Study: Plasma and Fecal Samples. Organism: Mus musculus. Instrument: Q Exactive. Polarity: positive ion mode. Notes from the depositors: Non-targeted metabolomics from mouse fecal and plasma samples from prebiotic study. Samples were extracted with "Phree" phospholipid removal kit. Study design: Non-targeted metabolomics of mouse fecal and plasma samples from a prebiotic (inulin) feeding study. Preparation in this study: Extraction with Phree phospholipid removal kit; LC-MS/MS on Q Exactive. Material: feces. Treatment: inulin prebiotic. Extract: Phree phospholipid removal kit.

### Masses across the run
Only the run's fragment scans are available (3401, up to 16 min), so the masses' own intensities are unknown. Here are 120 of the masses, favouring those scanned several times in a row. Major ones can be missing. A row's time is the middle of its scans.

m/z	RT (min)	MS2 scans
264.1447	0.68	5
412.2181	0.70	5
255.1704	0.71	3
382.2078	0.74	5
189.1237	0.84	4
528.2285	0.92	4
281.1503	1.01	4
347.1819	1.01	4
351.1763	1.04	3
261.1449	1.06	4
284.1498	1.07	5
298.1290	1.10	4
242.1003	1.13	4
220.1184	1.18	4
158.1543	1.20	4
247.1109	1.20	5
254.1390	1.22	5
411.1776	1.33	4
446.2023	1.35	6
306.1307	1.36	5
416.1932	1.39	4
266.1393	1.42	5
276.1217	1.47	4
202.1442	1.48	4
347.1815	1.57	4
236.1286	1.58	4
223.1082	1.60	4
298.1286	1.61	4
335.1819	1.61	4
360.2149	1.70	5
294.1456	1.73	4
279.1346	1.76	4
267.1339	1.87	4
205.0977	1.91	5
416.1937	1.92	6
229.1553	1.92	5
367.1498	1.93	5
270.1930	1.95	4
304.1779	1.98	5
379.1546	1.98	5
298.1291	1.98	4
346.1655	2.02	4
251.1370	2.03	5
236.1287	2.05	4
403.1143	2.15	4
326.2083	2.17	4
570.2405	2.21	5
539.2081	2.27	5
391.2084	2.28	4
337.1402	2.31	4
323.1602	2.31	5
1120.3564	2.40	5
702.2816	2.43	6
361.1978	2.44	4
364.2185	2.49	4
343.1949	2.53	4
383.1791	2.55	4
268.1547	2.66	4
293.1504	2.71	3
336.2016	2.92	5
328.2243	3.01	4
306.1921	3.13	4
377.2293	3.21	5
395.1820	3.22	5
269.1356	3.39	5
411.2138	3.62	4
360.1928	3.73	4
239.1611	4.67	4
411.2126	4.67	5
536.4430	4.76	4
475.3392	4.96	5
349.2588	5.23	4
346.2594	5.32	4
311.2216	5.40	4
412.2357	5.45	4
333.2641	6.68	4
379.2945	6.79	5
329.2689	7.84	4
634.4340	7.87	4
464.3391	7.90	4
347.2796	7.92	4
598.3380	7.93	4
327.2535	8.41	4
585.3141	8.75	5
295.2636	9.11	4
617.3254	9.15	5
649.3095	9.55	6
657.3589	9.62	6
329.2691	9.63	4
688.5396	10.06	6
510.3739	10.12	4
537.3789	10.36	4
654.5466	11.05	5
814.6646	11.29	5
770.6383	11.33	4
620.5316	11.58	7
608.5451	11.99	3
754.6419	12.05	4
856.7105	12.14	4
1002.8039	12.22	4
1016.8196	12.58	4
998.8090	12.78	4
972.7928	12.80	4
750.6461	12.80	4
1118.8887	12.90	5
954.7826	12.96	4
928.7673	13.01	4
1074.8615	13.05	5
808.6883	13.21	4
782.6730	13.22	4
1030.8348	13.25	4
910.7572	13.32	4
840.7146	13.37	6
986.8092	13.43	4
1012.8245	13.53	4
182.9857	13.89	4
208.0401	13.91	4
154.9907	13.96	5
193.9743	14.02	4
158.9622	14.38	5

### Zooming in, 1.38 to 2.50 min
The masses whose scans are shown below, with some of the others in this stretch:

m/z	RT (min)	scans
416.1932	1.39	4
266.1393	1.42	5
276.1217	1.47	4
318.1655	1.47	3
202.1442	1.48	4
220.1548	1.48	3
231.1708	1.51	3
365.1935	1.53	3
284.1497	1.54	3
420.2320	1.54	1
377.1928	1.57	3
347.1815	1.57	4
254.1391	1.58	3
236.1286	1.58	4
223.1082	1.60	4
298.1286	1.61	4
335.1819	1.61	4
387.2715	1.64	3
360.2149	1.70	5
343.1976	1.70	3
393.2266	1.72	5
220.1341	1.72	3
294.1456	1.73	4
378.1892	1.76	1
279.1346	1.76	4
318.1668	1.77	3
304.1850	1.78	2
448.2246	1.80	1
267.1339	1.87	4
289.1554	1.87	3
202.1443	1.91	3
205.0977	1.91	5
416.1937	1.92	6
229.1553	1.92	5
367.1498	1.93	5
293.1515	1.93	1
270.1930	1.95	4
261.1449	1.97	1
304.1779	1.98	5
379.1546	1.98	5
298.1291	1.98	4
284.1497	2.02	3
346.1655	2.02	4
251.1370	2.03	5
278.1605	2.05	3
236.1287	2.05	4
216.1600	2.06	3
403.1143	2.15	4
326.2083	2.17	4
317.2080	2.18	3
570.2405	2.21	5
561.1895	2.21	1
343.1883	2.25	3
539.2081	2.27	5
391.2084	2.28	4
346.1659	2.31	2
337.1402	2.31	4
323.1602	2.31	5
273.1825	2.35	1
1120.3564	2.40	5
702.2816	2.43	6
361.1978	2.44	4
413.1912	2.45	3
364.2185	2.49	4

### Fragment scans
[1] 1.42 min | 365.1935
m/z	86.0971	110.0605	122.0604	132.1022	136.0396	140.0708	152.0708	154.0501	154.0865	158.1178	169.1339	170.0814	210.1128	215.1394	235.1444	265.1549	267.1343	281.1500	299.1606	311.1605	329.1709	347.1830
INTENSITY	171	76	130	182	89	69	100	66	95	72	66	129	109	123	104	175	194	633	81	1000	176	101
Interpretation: Ion C15H29N2O8+, likely [M+H]+ of C15H28N2O8; structure open. Estimated probability 0.74.
Peak formulas, by exact mass: m/z 86.0971 C5H12N+ | m/z 110.0605 C6H8NO+ | m/z 122.0604 C7H8NO+ | m/z 132.1022 C6H14NO2+ | m/z 136.0396 C7H6NO2+ | m/z 140.0708 C7H10NO2+ | m/z 152.0708 C8H10NO2+ | m/z 154.0501 C7H8NO3+ | m/z 154.0865 C8H12NO2+ | m/z 158.1178 C8H16NO2+ | m/z 169.1339 C9H17N2O+ (C6H12O7 lost) | m/z 170.0814 C8H12NO3+ (C7H17NO5 lost) | m/z 215.1394 C10H19N2O3+ (C5H10O5 lost) | m/z 235.1444 C13H19N2O2+ | m/z 265.1549 C14H21N2O3+ | m/z 267.1343 C13H19N2O4+ | m/z 281.1500 C14H21N2O4+ | m/z 299.1606 C14H23N2O5+ | m/z 311.1605 C15H23N2O5+ (3 H2O lost) | m/z 329.1709 C15H25N2O6+ (2 H2O lost) | m/z 347.1830 C15H27N2O7+ (H2O lost)

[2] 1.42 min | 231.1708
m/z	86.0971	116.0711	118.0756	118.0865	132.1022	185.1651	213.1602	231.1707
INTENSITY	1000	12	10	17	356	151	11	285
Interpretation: Ion C11H23N2O3+, likely [M+H]+ of C11H22N2O3; structure open. Estimated probability 0.99. Likely class: Carboxylic acids and derivatives.
Peak formulas, by exact mass: m/z 86.0971 C5H12N+ (C6H11NO3 lost) | m/z 132.1022 C6H14NO2+ (C5H9NO lost) | m/z 185.1651 C10H21N2O+ (CH2O2 lost) | m/z 231.1707 precursor
Structure candidates for C11H22N2O3 [M+H]+, most likely first: 25% Valylleucine, CC(C)CC(NC(=O)C(N)C(C)C)C(=O)O | 11% ValylIsoleucine, CCC(C)C(NC(=O)C(N)C(C)C)C(=O)O | 4% Leucylvaline, CC(C)CC(N)C(=O)NC(C(=O)O)C(C)C | 60% not listed

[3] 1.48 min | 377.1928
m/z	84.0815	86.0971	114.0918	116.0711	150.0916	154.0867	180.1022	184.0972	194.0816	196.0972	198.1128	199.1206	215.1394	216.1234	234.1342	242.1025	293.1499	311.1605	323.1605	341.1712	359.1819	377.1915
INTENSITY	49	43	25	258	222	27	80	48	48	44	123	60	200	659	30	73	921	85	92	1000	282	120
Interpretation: Ion C16H29N2O8+, likely [M+H]+ of C16H28N2O8; structure open. Estimated probability 0.90.
Peak formulas, by exact mass: m/z 84.0815 C5H10N+ | m/z 86.0971 C5H12N+ | m/z 116.0711 C5H10NO2+ | m/z 150.0916 C9H12NO+ | m/z 180.1022 C10H14NO2+ (C6H15NO6 lost) | m/z 184.0972 C9H14NO3+ (C7H15NO5 lost) | m/z 194.0816 C10H12NO3+ | m/z 196.0972 C10H14NO3+ (C6H15NO5 lost) | m/z 198.1128 C10H16NO3+ (C6H13NO5 lost) | m/z 215.1394 C10H19N2O3+ (C6H10O5 lost) | m/z 216.1234 C10H18NO4+ (C6H11NO4 lost) | m/z 242.1025 C11H16NO5+ (C5H13NO3 lost) | m/z 293.1499 C15H21N2O4+ | m/z 311.1605 C15H23N2O5+ | m/z 323.1605 C16H23N2O5+ (3 H2O lost) | m/z 341.1712 C16H25N2O6+ (2 H2O lost) | m/z 359.1819 C16H27N2O7+ (H2O lost) | m/z 377.1915 precursor
Structure candidates for C16H28N2O8 [M+H]+, most likely first: 9% CC(C)C(NCC(=O)C(O)C(O)C(O)CO)C(=O)N1CCCC1C(=O)O (in silico) | 5% CC(C)C(NCC1(O)OC(CO)C(O)C1O)C(=O)N1CCCC1C(=O)O (in silico) | 86% not listed

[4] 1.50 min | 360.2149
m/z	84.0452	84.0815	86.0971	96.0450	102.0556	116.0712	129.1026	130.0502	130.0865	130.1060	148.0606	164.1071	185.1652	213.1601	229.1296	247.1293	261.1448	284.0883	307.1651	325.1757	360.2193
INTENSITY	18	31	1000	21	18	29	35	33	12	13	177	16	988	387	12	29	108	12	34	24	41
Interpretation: Ion C16H30N3O6+, likely [M+H]+ of C16H29N3O6; structure open. Estimated probability 1.00.
Peak formulas, by exact mass: m/z 86.0971 C5H12N+ | m/z 148.0606 C5H10NO4+ | m/z 185.1652 C10H21N2O+ (C6H9NO5 lost) | m/z 213.1601 C11H21N2O2+ (C5H9NO4 lost) | m/z 261.1448 C11H21N2O5+ (C5H9NO lost)
Structure candidates for C16H29N3O6 [M+H]+, most likely first: 18% Leu-Val-Glu, CC(C)CC(N)C(=O)NC(C(=O)NC(CCC(=O)O)C(=O)O)C(C)C | 9% Ile-Val-Glu, CCC(C)C(N)C(=O)NC(C(=O)NC(CCC(=O)O)C(=O)O)C(C)C | 4% Val-Leu-Glu, CC(C)CC(NC(=O)C(N)C(C)C)C(=O)NC(CCC(=O)O)C(=O)O | 69% not listed

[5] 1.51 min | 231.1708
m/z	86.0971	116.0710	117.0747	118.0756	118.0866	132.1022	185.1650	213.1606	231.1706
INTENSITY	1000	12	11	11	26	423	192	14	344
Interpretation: Ion C11H23N2O3+, likely [M+H]+ of C11H22N2O3; structure open. Estimated probability 0.99. Likely class: Carboxylic acids and derivatives.
Peak formulas, by exact mass: m/z 86.0971 C5H12N+ (C6H11NO3 lost) | m/z 132.1022 C6H14NO2+ (C5H9NO lost) | m/z 185.1650 C10H21N2O+ (CH2O2 lost) | m/z 231.1706 precursor

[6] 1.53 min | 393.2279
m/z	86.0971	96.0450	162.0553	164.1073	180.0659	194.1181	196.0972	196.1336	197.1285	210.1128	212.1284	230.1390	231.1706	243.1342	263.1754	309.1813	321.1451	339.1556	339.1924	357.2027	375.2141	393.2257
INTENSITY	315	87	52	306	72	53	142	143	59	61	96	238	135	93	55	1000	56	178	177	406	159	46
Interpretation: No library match. Formula: undetermined. Low-mass fragments fit 96.0450 C5H6NO+, 86.0971 C5H12N+. Often a marker: 86.0971 (leucine or isoleucine immonium); isomers are possible.

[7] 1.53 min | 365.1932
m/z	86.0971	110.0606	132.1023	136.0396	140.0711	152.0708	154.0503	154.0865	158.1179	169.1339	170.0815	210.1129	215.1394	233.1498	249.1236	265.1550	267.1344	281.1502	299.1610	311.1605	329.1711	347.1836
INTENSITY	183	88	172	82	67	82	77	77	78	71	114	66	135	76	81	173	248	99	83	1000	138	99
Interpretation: Ion C15H29N2O8+, likely [M+H]+ of C15H28N2O8; structure open. Estimated probability 0.72.
Peak formulas, by exact mass: m/z 86.0971 C5H12N+ | m/z 110.0606 C6H8NO+ | m/z 132.1023 C6H14NO2+ | m/z 136.0396 C7H6NO2+ | m/z 140.0711 C7H10NO2+ | m/z 152.0708 C8H10NO2+ | m/z 154.0503 C7H8NO3+ | m/z 154.0865 C8H12NO2+ | m/z 158.1179 C8H16NO2+ | m/z 169.1339 C9H17N2O+ (C6H12O7 lost) | m/z 170.0815 C8H12NO3+ (C7H17NO5 lost) | m/z 215.1394 C10H19N2O3+ (C5H10O5 lost) | m/z 233.1498 C10H21N2O4+ (C5H8O4 lost) | m/z 249.1236 C13H17N2O3+ | m/z 265.1550 C14H21N2O3+ | m/z 267.1344 C13H19N2O4+ | m/z 281.1502 C14H21N2O4+ | m/z 299.1610 C14H23N2O5+ | m/z 311.1605 C15H23N2O5+ (3 H2O lost) | m/z 329.1711 C15H25N2O6+ (2 H2O lost) | m/z 347.1836 C15H27N2O7+ (H2O lost)

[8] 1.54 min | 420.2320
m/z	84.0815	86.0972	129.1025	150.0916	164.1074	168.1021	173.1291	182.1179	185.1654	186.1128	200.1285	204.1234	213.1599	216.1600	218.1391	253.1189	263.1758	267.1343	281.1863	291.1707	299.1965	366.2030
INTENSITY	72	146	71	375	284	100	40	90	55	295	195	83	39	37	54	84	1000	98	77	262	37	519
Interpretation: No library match. Formula: undetermined. Low-mass fragments fit 164.1074 C10H14NO+, 150.0916 C9H12NO+, 129.1025 C6H13N2O+, 86.0972 C5H12N+, 84.0815 C5H10N+.

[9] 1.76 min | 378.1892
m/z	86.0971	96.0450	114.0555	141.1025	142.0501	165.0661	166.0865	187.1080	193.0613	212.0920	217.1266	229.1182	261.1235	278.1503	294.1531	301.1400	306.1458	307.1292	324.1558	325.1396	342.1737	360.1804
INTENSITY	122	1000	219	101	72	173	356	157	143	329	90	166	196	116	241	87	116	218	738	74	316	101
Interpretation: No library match. Candidate ion formulas, none certain: C15H28N3O8+ 0.08. Losses from the precursor: H2O to 360.1804. Low-mass fragments fit 142.0501 C6H8NO3+, 141.1025 C7H13N2O+, 114.0555 C5H8NO2+, 96.0450 C5H6NO+, 86.0971 C5H12N+.

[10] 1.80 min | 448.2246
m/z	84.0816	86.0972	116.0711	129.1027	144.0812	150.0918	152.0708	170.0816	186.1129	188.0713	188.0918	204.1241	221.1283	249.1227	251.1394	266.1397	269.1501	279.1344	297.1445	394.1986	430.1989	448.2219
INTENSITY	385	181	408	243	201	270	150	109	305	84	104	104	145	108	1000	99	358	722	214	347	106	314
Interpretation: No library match. Candidate ion formulas, none certain: C26H30N3O4+ 0.11. Low-mass fragments fit 170.0816 C8H12NO3+, 150.0918 C9H12NO+, 144.0812 C10H10N+, 129.1027 C6H13N2O+, 116.0711 C5H10NO2+, 86.0972 C5H12N+, 84.0816 C5H10N+. Often a marker: 86.0972 (leucine or isoleucine immonium), 84.0816 (lysine or pipecolate immonium); isomers are possible.

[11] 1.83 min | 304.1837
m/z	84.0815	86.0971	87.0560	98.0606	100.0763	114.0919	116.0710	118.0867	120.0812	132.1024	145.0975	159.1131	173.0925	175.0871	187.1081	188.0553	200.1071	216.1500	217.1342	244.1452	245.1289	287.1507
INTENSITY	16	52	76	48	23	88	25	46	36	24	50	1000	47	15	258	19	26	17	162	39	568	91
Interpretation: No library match. Formula: undetermined. Low-mass fragments fit 87.0560 C3H7N2O+, 86.0971 C5H12N+.

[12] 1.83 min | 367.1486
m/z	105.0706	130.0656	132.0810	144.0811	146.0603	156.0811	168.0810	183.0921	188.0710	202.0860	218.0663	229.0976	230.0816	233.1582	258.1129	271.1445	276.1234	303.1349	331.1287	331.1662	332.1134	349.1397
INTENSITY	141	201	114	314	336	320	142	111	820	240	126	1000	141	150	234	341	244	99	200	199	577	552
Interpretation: [M+H]+ of C17H22N2O7; probably 1-beta-D-Glucopyranosyl-L-tryptophan, NC(Cc1cn(C2OC(CO)C(O)C(O)C2O)c2ccccc12)C(=O)O or a near isomer. Estimated probability 0.84.
Peak formulas, by exact mass: m/z 105.0706 C8H9+ | m/z 130.0656 C9H8N+ | m/z 132.0810 C9H10N+ | m/z 144.0811 C10H10N+ | m/z 146.0603 C9H8NO+ | m/z 156.0811 C11H10N+ | m/z 168.0810 C12H10N+ (C5H13NO7 lost) | m/z 183.0921 C12H11N2+ (C5H12O7 lost) | m/z 188.0710 C11H10NO2+ (C6H13NO5 lost) | m/z 202.0860 C12H12NO2+ (C5H11NO5 lost) | m/z 218.0663 C8H12NO6+ (C9H11NO lost) | m/z 229.0976 C13H13N2O2+ (C4H10O5 lost) | m/z 230.0816 C13H12NO3+ (C4H11NO4 lost) | m/z 258.1129 C15H16NO3+ (C2H7NO4 lost) | m/z 271.1445 C16H19N2O2+ (CH4O5 lost) | m/z 276.1234 C15H18NO4+ (C2H5NO3 lost) | m/z 303.1349 C16H19N2O4+ (CH2O2 + H2O lost) | m/z 331.1287 C17H19N2O5+ (2 H2O lost) | m/z 332.1134 C17H18NO6+ (H2O + NH3 lost) | m/z 349.1397 C17H21N2O6+ (H2O lost)

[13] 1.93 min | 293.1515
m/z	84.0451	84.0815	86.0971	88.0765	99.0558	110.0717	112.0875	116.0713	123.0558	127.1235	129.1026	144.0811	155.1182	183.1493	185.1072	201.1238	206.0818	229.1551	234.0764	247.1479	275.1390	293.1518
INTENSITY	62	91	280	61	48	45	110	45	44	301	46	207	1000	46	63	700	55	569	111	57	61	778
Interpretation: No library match. Formula: undetermined. Low-mass fragments fit 155.1182 C8H15N2O+, 144.0811 C10H10N+, 127.1235 C7H15N2+, 88.0765 C4H10NO+, 86.0971 C5H12N+, 84.0815 C5H10N+, 84.0451 C4H6NO+. Often a marker: 86.0971 (leucine or isoleucine immonium); isomers are possible.

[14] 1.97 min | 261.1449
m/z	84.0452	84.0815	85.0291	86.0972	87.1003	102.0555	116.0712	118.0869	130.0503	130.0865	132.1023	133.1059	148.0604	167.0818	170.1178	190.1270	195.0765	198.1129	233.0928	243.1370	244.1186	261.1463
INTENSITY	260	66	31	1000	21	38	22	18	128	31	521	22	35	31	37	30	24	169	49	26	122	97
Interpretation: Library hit: gamma-Glutamylleucine; C11H20N2O5; [M+H]+; CC(C)CC(N=C(O)CCC(N)C(=O)O)C(=O)O. Stereochemistry is not determined. Compound class: Carboxylic acids and derivatives.
Peak formulas, by exact mass: m/z 84.0452 C4H6NO+ (C7H15NO4 lost) | m/z 86.0972 C5H12N+ (C6H9NO5 lost) | m/z 102.0555 C4H8NO2+ (C7H13NO3 lost) | m/z 130.0503 C5H8NO3+ (C6H13NO2 lost) | m/z 132.1023 C6H14NO2+ (C5H7NO3 lost) | m/z 170.1178 C9H16NO2+ (C2H5NO3 lost) | m/z 198.1129 C10H16NO3+ (CH5NO2 lost) | m/z 244.1186 C11H18NO5+ (NH3 lost) | m/z 261.1463 precursor

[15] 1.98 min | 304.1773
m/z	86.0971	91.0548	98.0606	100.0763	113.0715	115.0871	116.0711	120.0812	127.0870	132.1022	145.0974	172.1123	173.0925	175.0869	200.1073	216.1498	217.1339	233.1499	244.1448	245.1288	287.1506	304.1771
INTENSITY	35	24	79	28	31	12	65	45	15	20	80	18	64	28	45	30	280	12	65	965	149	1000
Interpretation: [M+H]+ of C15H21N5O2; probably N=C(N)NCCCC1NC(=O)C(Cc2ccccc2)NC1=O or a near isomer. Estimated probability 0.74. Likely class: Carboxylic acids and derivatives.
Peak formulas, by exact mass: m/z 98.0606 C5H8NO+ | m/z 116.0711 C5H10NO2+ (C10H12N4 lost) | m/z 120.0812 C8H10N+ (C7H12N4O2 lost) | m/z 145.0974 C6H13N2O2+ (C9H9N3 lost) | m/z 200.1073 C13H14NO+ (C2H8N4O lost) | m/z 217.1339 C13H17N2O+ (C2H5N3O lost) | m/z 244.1448 C14H18N3O+ (CH4N2O lost) | m/z 245.1288 C14H17N2O2+ (CH5N3 lost) | m/z 287.1506 C15H19N4O2+ (NH3 lost) | m/z 304.1771 precursor

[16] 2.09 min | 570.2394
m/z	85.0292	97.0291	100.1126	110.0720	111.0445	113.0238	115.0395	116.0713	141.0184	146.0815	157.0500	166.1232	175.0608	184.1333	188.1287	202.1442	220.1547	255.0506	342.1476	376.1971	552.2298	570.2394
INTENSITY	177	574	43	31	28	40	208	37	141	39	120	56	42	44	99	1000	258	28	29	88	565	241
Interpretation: Ion C23H40NO15+, likely [M+H]+ of C23H39NO15; structure open. Estimated probability 0.78.
Peak formulas, by exact mass: m/z 85.0292 C4H5O2+ | m/z 97.0291 C5H5O2+ | m/z 100.1126 C6H14N+ | m/z 113.0238 C5H5O3+ | m/z 115.0395 C5H7O3+ | m/z 141.0184 C6H5O4+ | m/z 157.0500 C7H9O4+ | m/z 166.1232 C10H16NO+ | m/z 175.0608 C7H11O5+ | m/z 184.1333 C10H18NO2+ | m/z 188.1287 C9H18NO3+ | m/z 202.1442 C10H20NO3+ | m/z 220.1547 C10H22NO4+ | m/z 376.1971 C17H30NO8+ (C6H10O7 lost) | m/z 552.2298 C23H38NO14+ (H2O lost) | m/z 570.2394 precursor

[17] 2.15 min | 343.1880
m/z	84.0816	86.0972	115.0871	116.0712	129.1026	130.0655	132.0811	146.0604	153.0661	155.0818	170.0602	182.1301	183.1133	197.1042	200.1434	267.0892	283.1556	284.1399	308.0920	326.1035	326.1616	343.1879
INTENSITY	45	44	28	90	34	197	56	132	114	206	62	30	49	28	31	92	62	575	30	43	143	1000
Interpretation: Tentative composition C17H23N6O2+. Estimated probability 0.71.
Peak formulas, by exact mass: m/z 84.0816 C5H10N+ | m/z 86.0972 C5H12N+ | m/z 115.0871 C5H11N2O+ | m/z 116.0712 C5H10NO2+ | m/z 129.1026 C6H13N2O+ | m/z 130.0655 C9H8N+ | m/z 132.0811 C9H10N+ | m/z 146.0604 C9H8NO+ (C8H15N5O lost) | m/z 153.0661 C7H9N2O2+ (C10H14N4 lost) | m/z 155.0818 C7H11N2O2+ (C10H12N4 lost) | m/z 170.0602 C11H8NO+ (C6H15N5O lost) | m/z 182.1301 C9H16N3O+ (C8H7N3O lost) | m/z 183.1133 C9H15N2O2+ (C8H8N4 lost) | m/z 197.1042 C8H13N4O2+ (C9H10N2 lost) | m/z 200.1434 C14H18N+ (C3H5N5O2 lost) | m/z 283.1556 C16H19N4O+ (CH4N2O lost) | m/z 284.1399 C16H18N3O2+ (CH5N3 lost) | m/z 326.1616 C17H20N5O2+ (NH3 lost) | m/z 343.1879 precursor
Structure candidates for C17H22N6O2 [M+H]+, most likely first: 18% NC(N)=NCCCC1NC(=O)C(Cc2c[nH]c3ccccc23)NC1=O | 82% not listed

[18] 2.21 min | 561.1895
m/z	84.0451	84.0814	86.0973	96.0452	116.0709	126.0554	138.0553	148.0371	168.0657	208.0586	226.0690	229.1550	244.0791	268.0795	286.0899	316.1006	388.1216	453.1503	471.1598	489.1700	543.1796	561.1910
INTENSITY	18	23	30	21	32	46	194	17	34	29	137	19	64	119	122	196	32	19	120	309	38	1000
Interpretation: Ion C21H34N2NaO14+, likely [M+Na]+ of C21H34N2O14; structure open. Estimated probability 0.86.
Peak formulas, by exact mass: m/z 84.0451 C4H6NO+ | m/z 84.0814 C5H10N+ | m/z 86.0973 C5H12N+ | m/z 96.0452 C5H6NO+ | m/z 116.0709 C5H10NO2+ | m/z 126.0554 C6H8NO2+ | m/z 138.0553 C7H8NO2+ | m/z 148.0371 C6H7NNaO2+ | m/z 168.0657 C8H10NO3+ | m/z 208.0586 C8H11NNaO4+ | m/z 226.0690 C8H13NNaO5+ | m/z 229.1550 C11H21N2O3+ | m/z 244.0791 C8H15NNaO6+ | m/z 268.0795 C10H15NNaO6+ | m/z 286.0899 C10H17NNaO7+ | m/z 316.1006 C11H19NNaO8+ | m/z 388.1216 C14H23NNaO10+ (C7H11NO4 lost) | m/z 471.1598 C18H28N2NaO11+ (C3H6O3 lost) | m/z 489.1700 C18H30N2NaO12+ (C3H4O2 lost) | m/z 543.1796 C21H32N2NaO13+ (H2O lost) | m/z 561.1910 precursor
Structure candidates for C21H34N2O14 [M+Na]+, most likely first: 19% (DAG)(NAM)-None, CC(=O)NC1C(OC2C(CO)OC(O)C(NC(C)=O)C2OC(C)C(=O)O)OC(COC(C)=O)C(O)C1O | 3% CC(=O)NC1C(OC2C(CO)OC(O)C(NC(C)=O)C2OC(C)C(=O)O)OC(CO)C(OC(C)=O)C1O (in silico) | 78% not listed

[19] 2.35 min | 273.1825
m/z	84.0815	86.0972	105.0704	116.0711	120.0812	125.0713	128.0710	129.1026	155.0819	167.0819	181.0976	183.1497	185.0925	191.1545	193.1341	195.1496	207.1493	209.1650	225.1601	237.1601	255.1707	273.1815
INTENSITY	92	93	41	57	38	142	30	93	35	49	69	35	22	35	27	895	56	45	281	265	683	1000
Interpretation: Ion C13H25N2O4+, likely [M+H]+ of C13H24N2O4; structure open. Estimated probability 0.71.
Peak formulas, by exact mass: m/z 84.0815 C5H10N+ (C8H15NO4 lost) | m/z 86.0972 C5H12N+ (C8H13NO4 lost) | m/z 105.0704 C8H9+ | m/z 116.0711 C5H10NO2+ (C8H15NO2 lost) | m/z 120.0812 C8H10N+ | m/z 125.0713 C6H9N2O+ (C7H16O3 lost) | m/z 129.1026 C6H13N2O+ (C7H12O3 lost) | m/z 195.1496 C11H19N2O+ (C2H6O3 lost) | m/z 207.1493 C12H19N2O+ | m/z 209.1650 C12H21N2O+ (CH2O2 + H2O lost) | m/z 225.1601 C12H21N2O2+ (CH4O2 lost) | m/z 237.1601 C13H21N2O2+ (2 H2O lost) | m/z 255.1707 C13H23N2O3+ (H2O lost) | m/z 273.1815 precursor

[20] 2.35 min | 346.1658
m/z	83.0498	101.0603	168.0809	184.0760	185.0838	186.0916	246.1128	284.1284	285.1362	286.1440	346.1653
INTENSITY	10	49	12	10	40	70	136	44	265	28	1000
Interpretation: Formula only (level 4): ion C19H24NO5+; adduct uncertain.
Peak formulas, by exact mass: m/z 101.0603 C5H9O2+ | m/z 168.0809 C12H10N+ (C7H14O5 lost) | m/z 185.0838 C12H11NO+• | m/z 186.0916 C12H12NO+ (C7H12O4 lost) | m/z 246.1128 C14H16NO3+ (C5H8O2 lost) | m/z 284.1284 C17H18NO3+ (C2H6O2 lost) | m/z 285.1362 C17H19NO3+• | m/z 286.1440 C17H20NO3+ (C2H4O2 lost) | m/z 346.1653 precursor

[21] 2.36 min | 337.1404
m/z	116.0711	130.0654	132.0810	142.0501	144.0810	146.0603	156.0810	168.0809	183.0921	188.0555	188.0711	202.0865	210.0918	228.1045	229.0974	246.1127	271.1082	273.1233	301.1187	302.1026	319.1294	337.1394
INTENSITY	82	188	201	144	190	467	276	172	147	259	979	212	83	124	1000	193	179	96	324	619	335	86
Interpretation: Ion C16H21N2O6+, likely [M+H]+ of C16H20N2O6; structure open. Estimated probability 0.99.
Peak formulas, by exact mass: m/z 116.0711 C5H10NO2+ | m/z 130.0654 C9H8N+ | m/z 132.0810 C9H10N+ | m/z 142.0501 C6H8NO3+ (C10H13NO3 lost) | m/z 144.0810 C10H10N+ (C6H11NO6 lost) | m/z 146.0603 C9H8NO+ (C7H13NO5 lost) | m/z 156.0810 C11H10N+ (C5H11NO6 lost) | m/z 168.0809 C12H10N+ (C4H11NO6 lost) | m/z 183.0921 C12H11N2+ (C4H10O6 lost) | m/z 188.0555 C7H10NO5+ (C9H11NO lost) | m/z 188.0711 C11H10NO2+ (C5H11NO4 lost) | m/z 202.0865 C12H12NO2+ (C4H9NO4 lost) | m/z 210.0918 C14H12NO+ | m/z 229.0974 C13H13N2O2+ (C3H8O4 lost) | m/z 246.1127 C14H16NO3+ (C2H5NO3 lost) | m/z 271.1082 C15H15N2O3+ | m/z 273.1233 C15H17N2O3+ (CH2O2 + H2O lost) | m/z 301.1187 C16H17N2O4+ (2 H2O lost) | m/z 302.1026 C16H16NO5+ (H2O + NH3 lost) | m/z 319.1294 C16H19N2O5+ (H2O lost) | m/z 337.1394 precursor
Structure candidates for C16H20N2O6 [M+H]+, most likely first: 8% NC(Cc1cn(C2OCC(O)C(O)C2O)c2ccccc12)C(=O)O | 8% NC(Cc1c(C2OCC(O)C(O)C2O)[nH]c2ccccc12)C(=O)O | 5% NC(Cc1cn(C2OC(CO)C(O)C2O)c2ccccc12)C(=O)O (in silico) | 5% O=C(O)C1Cc2c([nH]c3ccccc23)C(C(O)C(O)C(O)CO)N1 | 74% not listed

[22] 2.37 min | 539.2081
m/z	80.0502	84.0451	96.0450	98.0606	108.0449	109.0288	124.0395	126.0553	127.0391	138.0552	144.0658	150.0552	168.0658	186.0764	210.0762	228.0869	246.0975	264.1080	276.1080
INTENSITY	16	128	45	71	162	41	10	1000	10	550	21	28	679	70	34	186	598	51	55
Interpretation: Comes out with scan 18, and the two masses fit one molecule, C21H34N2O14, as [M+Na]+ there and [M+H]+ here. Level 2: (DAG)(NAM)-None | C21H34N2O14 | [M+H]+ | CC(=O)NC1C(OC2C(CO)OC(O)C(NC(C)=O)C2OC(C)C(=O)O)OC(COC(C)=O)C(O)C1O. Compound class: Organic oxygen compounds > Organooxygen compounds.
Peak formulas, by exact mass: m/z 84.0451 C4H6NO+ | m/z 108.0449 C6H6NO+ | m/z 126.0553 C6H8NO2+ | m/z 138.0552 C7H8NO2+ | m/z 168.0658 C8H10NO3+ | m/z 228.0869 C10H14NO5+ | m/z 246.0975 C10H16NO6+ (piece *C1OC(COC(C)=O)C(O)C(O)C1NC(C)=O)

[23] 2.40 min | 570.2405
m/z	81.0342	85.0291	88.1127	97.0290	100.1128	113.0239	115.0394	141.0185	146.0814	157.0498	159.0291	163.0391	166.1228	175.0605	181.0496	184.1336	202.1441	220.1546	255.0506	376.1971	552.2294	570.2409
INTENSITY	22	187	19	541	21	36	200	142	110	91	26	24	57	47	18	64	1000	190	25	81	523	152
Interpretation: Tentative composition C23H40NO15+. Estimated probability 0.78.
Peak formulas, by exact mass: m/z 85.0291 C4H5O2+ | m/z 97.0290 C5H5O2+ | m/z 115.0394 C5H7O3+ | m/z 141.0185 C6H5O4+ | m/z 146.0814 C6H12NO3+ | m/z 157.0498 C7H9O4+ | m/z 166.1228 C10H16NO+ | m/z 175.0605 C7H11O5+ | m/z 184.1336 C10H18NO2+ | m/z 202.1441 C10H20NO3+ | m/z 220.1546 C10H22NO4+ | m/z 376.1971 C17H30NO8+ (C6H10O7 lost) | m/z 552.2294 C23H38NO14+ (H2O lost) | m/z 570.2409 precursor

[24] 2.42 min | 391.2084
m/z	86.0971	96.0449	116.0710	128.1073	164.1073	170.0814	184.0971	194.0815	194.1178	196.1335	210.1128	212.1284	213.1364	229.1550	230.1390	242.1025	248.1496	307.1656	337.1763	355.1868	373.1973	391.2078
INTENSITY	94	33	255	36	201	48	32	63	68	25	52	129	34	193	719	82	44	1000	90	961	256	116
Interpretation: Ion C17H31N2O8+, likely [M+H]+ of C17H30N2O8; structure open. Estimated probability 0.99. Likely class: Carboxylic acids and derivatives.
Peak formulas, by exact mass: m/z 86.0971 C5H12N+ | m/z 116.0710 C5H10NO2+ | m/z 164.1073 C10H14NO+ | m/z 170.0814 C8H12NO3+ | m/z 194.0815 C10H12NO3+ | m/z 194.1178 C11H16NO2+ (C6H15NO6 lost) | m/z 210.1128 C11H16NO3+ (C6H15NO5 lost) | m/z 212.1284 C11H18NO3+ (C6H13NO5 lost) | m/z 229.1550 C11H21N2O3+ (C6H10O5 lost) | m/z 230.1390 C11H20NO4+ (C6H11NO4 lost) | m/z 242.1025 C11H16NO5+ (C6H15NO3 lost) | m/z 248.1496 C11H22NO5+ (C6H9NO3 lost) | m/z 307.1656 C16H23N2O4+ | m/z 337.1763 C17H25N2O5+ (3 H2O lost) | m/z 355.1868 C17H27N2O6+ (2 H2O lost) | m/z 373.1973 C17H29N2O7+ (H2O lost) | m/z 391.2078 precursor
Structure candidates for C17H30N2O8 [M+H]+, most likely first: 15% CC(C)CC(NCC(=O)C(O)C(O)C(O)CO)C(=O)N1CCCC1C(=O)O (in silico) | 85% not listed

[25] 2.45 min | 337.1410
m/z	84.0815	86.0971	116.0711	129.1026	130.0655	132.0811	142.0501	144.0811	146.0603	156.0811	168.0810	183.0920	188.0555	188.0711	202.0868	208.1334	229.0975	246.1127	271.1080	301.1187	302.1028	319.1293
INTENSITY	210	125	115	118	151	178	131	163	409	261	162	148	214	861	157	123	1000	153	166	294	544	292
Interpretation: Ion C16H21N2O6+, likely [M+H]+ of C16H20N2O6; structure open. Estimated probability 0.99.
Peak formulas, by exact mass: m/z 84.0815 C5H10N+ | m/z 86.0971 C5H12N+ | m/z 116.0711 C5H10NO2+ | m/z 129.1026 C6H13N2O+ | m/z 130.0655 C9H8N+ | m/z 132.0811 C9H10N+ | m/z 142.0501 C6H8NO3+ (C10H13NO3 lost) | m/z 144.0811 C10H10N+ (C6H11NO6 lost) | m/z 146.0603 C9H8NO+ (C7H13NO5 lost) | m/z 156.0811 C11H10N+ (C5H11NO6 lost) | m/z 168.0810 C12H10N+ (C4H11NO6 lost) | m/z 183.0920 C12H11N2+ (C4H10O6 lost) | m/z 188.0555 C7H10NO5+ (C9H11NO lost) | m/z 188.0711 C11H10NO2+ (C5H11NO4 lost) | m/z 202.0868 C12H12NO2+ (C4H9NO4 lost) | m/z 208.1334 C12H18NO2+ (C4H3NO4 lost) | m/z 229.0975 C13H13N2O2+ (C3H8O4 lost) | m/z 246.1127 C14H16NO3+ (C2H5NO3 lost) | m/z 271.1080 C15H15N2O3+ | m/z 301.1187 C16H17N2O4+ (2 H2O lost) | m/z 302.1028 C16H16NO5+ (H2O + NH3 lost) | m/z 319.1293 C16H19N2O5+ (H2O lost)
Structure candidates for C16H20N2O6 [M+H]+, most likely first: 8% NC(Cc1cn(C2OCC(O)C(O)C2O)c2ccccc12)C(=O)O | 8% NC(Cc1c(C2OCC(O)C(O)C2O)[nH]c2ccccc12)C(=O)O | 5% NC(Cc1cn(C2OC(CO)C(O)C2O)c2ccccc12)C(=O)O (in silico) | 5% O=C(O)C1Cc2c([nH]c3ccccc23)C(C(O)C(O)C(O)CO)N1 | 74% not listed

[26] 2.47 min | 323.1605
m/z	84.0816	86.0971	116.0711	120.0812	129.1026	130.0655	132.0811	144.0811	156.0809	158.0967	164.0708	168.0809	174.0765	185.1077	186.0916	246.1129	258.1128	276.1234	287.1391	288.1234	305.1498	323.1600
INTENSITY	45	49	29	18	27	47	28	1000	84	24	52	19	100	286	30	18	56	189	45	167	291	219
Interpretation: Ion C16H23N2O5+, likely [M+H]+ of C16H22N2O5; structure open. Estimated probability 0.96.
Peak formulas, by exact mass: m/z 84.0816 C5H10N+ | m/z 86.0971 C5H12N+ | m/z 130.0655 C9H8N+ (C7H15NO5 lost) | m/z 144.0811 C10H10N+ (C6H13NO5 lost) | m/z 156.0809 C11H10N+ (C5H13NO5 lost) | m/z 164.0708 C9H10NO2+ (C7H13NO3 lost) | m/z 174.0765 C7H12NO4+ (C9H11NO lost) | m/z 185.1077 C12H13N2+ (C4H10O5 lost) | m/z 258.1128 C15H16NO3+ | m/z 276.1234 C15H18NO4+ (CH5NO lost) | m/z 287.1391 C16H19N2O3+ (2 H2O lost) | m/z 288.1234 C16H18NO4+ (H2O + NH3 lost) | m/z 305.1498 C16H21N2O4+ (H2O lost) | m/z 323.1600 precursor
Structure candidates for C16H22N2O5 [M+H]+, most likely first: 7% OCC1OC(O)C(NCCc2c[nH]c3ccccc23)C(O)C1O (in silico) | 6% NCCc1cn(C2OC(CO)C(O)C(O)C2O)c2ccccc12 | 3% OCC1OC(NCCc2c[nH]c3ccccc23)C(O)C(O)C1O (in silico) | 84% not listed

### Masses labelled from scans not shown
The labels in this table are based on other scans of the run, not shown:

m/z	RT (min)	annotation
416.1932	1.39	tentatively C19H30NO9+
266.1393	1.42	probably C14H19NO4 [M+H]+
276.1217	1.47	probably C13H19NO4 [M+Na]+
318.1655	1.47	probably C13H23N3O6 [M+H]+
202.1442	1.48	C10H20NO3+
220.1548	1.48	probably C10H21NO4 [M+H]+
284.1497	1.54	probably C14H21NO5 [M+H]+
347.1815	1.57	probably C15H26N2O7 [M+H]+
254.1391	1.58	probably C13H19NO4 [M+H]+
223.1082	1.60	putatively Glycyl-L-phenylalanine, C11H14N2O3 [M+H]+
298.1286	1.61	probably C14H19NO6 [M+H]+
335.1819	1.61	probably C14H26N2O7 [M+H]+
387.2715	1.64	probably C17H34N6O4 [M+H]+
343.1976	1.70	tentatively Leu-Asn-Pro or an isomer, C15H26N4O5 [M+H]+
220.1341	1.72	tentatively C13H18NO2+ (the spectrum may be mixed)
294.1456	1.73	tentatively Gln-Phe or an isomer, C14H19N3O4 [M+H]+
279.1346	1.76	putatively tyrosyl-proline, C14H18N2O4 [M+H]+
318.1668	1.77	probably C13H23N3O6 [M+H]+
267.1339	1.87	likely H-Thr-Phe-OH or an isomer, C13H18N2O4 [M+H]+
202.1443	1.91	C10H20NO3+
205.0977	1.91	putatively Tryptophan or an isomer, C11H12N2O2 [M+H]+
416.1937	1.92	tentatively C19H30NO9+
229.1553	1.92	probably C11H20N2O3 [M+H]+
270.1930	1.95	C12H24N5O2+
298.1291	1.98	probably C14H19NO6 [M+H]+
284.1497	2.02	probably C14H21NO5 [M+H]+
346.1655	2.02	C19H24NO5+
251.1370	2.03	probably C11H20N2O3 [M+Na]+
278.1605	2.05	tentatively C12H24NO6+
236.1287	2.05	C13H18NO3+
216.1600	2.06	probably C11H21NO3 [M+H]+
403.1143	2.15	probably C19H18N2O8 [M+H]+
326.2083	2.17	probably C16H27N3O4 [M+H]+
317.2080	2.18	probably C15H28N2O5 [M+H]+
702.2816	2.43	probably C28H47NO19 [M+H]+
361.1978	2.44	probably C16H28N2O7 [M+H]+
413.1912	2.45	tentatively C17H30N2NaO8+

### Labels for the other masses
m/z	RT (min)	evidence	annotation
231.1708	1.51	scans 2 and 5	probably C11H22N2O3 [M+H]+
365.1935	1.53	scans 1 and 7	probably C15H28N2O8 [M+H]+
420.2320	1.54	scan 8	unlabelled
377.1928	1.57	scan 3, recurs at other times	probably C16H28N2O8 [M+H]+ (perhaps background, or a peak's tail)
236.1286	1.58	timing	probably [M+H-H2O]+ of the molecule that gives 254.1391 (C13H19NO4)
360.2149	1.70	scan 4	probably C16H29N3O6 [M+H]+
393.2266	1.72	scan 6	unlabelled
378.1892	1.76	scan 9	unlabelled
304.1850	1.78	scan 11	unlabelled
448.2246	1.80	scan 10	unlabelled
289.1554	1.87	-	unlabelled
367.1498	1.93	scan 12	likely 1-beta-D-Glucopyranosyl-L-tryptophan or an isomer, C17H22N2O7 [M+H]+
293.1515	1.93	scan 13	unlabelled
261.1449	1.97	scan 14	putatively gamma-Glutamylleucine or an isomer, C11H20N2O5 [M+H]+
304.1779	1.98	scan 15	likely N=C(N)NCCCC1NC(=O)C(Cc2ccccc2)NC1=O or an isomer, C15H21N5O2 [M+H]+
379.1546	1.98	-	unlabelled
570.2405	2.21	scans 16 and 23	probably C23H39NO15 [M+H]+
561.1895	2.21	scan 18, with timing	probably [M+Na]+ of the molecule that gives 539.2081 (putatively (DAG)(NAM)-None)
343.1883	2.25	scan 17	tentatively C17H23N6O2+
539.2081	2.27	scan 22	putatively (DAG)(NAM)-None, C21H34N2O14 [M+H]+
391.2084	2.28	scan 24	probably C17H30N2O8 [M+H]+
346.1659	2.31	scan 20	C19H24NO5+
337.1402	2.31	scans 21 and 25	probably C16H20N2O6 [M+H]+
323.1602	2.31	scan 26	probably C16H22N2O5 [M+H]+
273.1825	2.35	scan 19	probably C13H24N2O4 [M+H]+
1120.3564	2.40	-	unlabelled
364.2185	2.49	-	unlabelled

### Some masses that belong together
- At 1.58 min, 2 masses probably come from one molecule, C13H19NO4: 254.1391 [M+H]+ and 236.1286 [M+H-H2O]+.
- At 2.27 min, 2 masses probably come from one molecule, putatively (DAG)(NAM)-None (C21H34N2O14): 539.2081 [M+H]+ and 561.1895 [M+Na]+.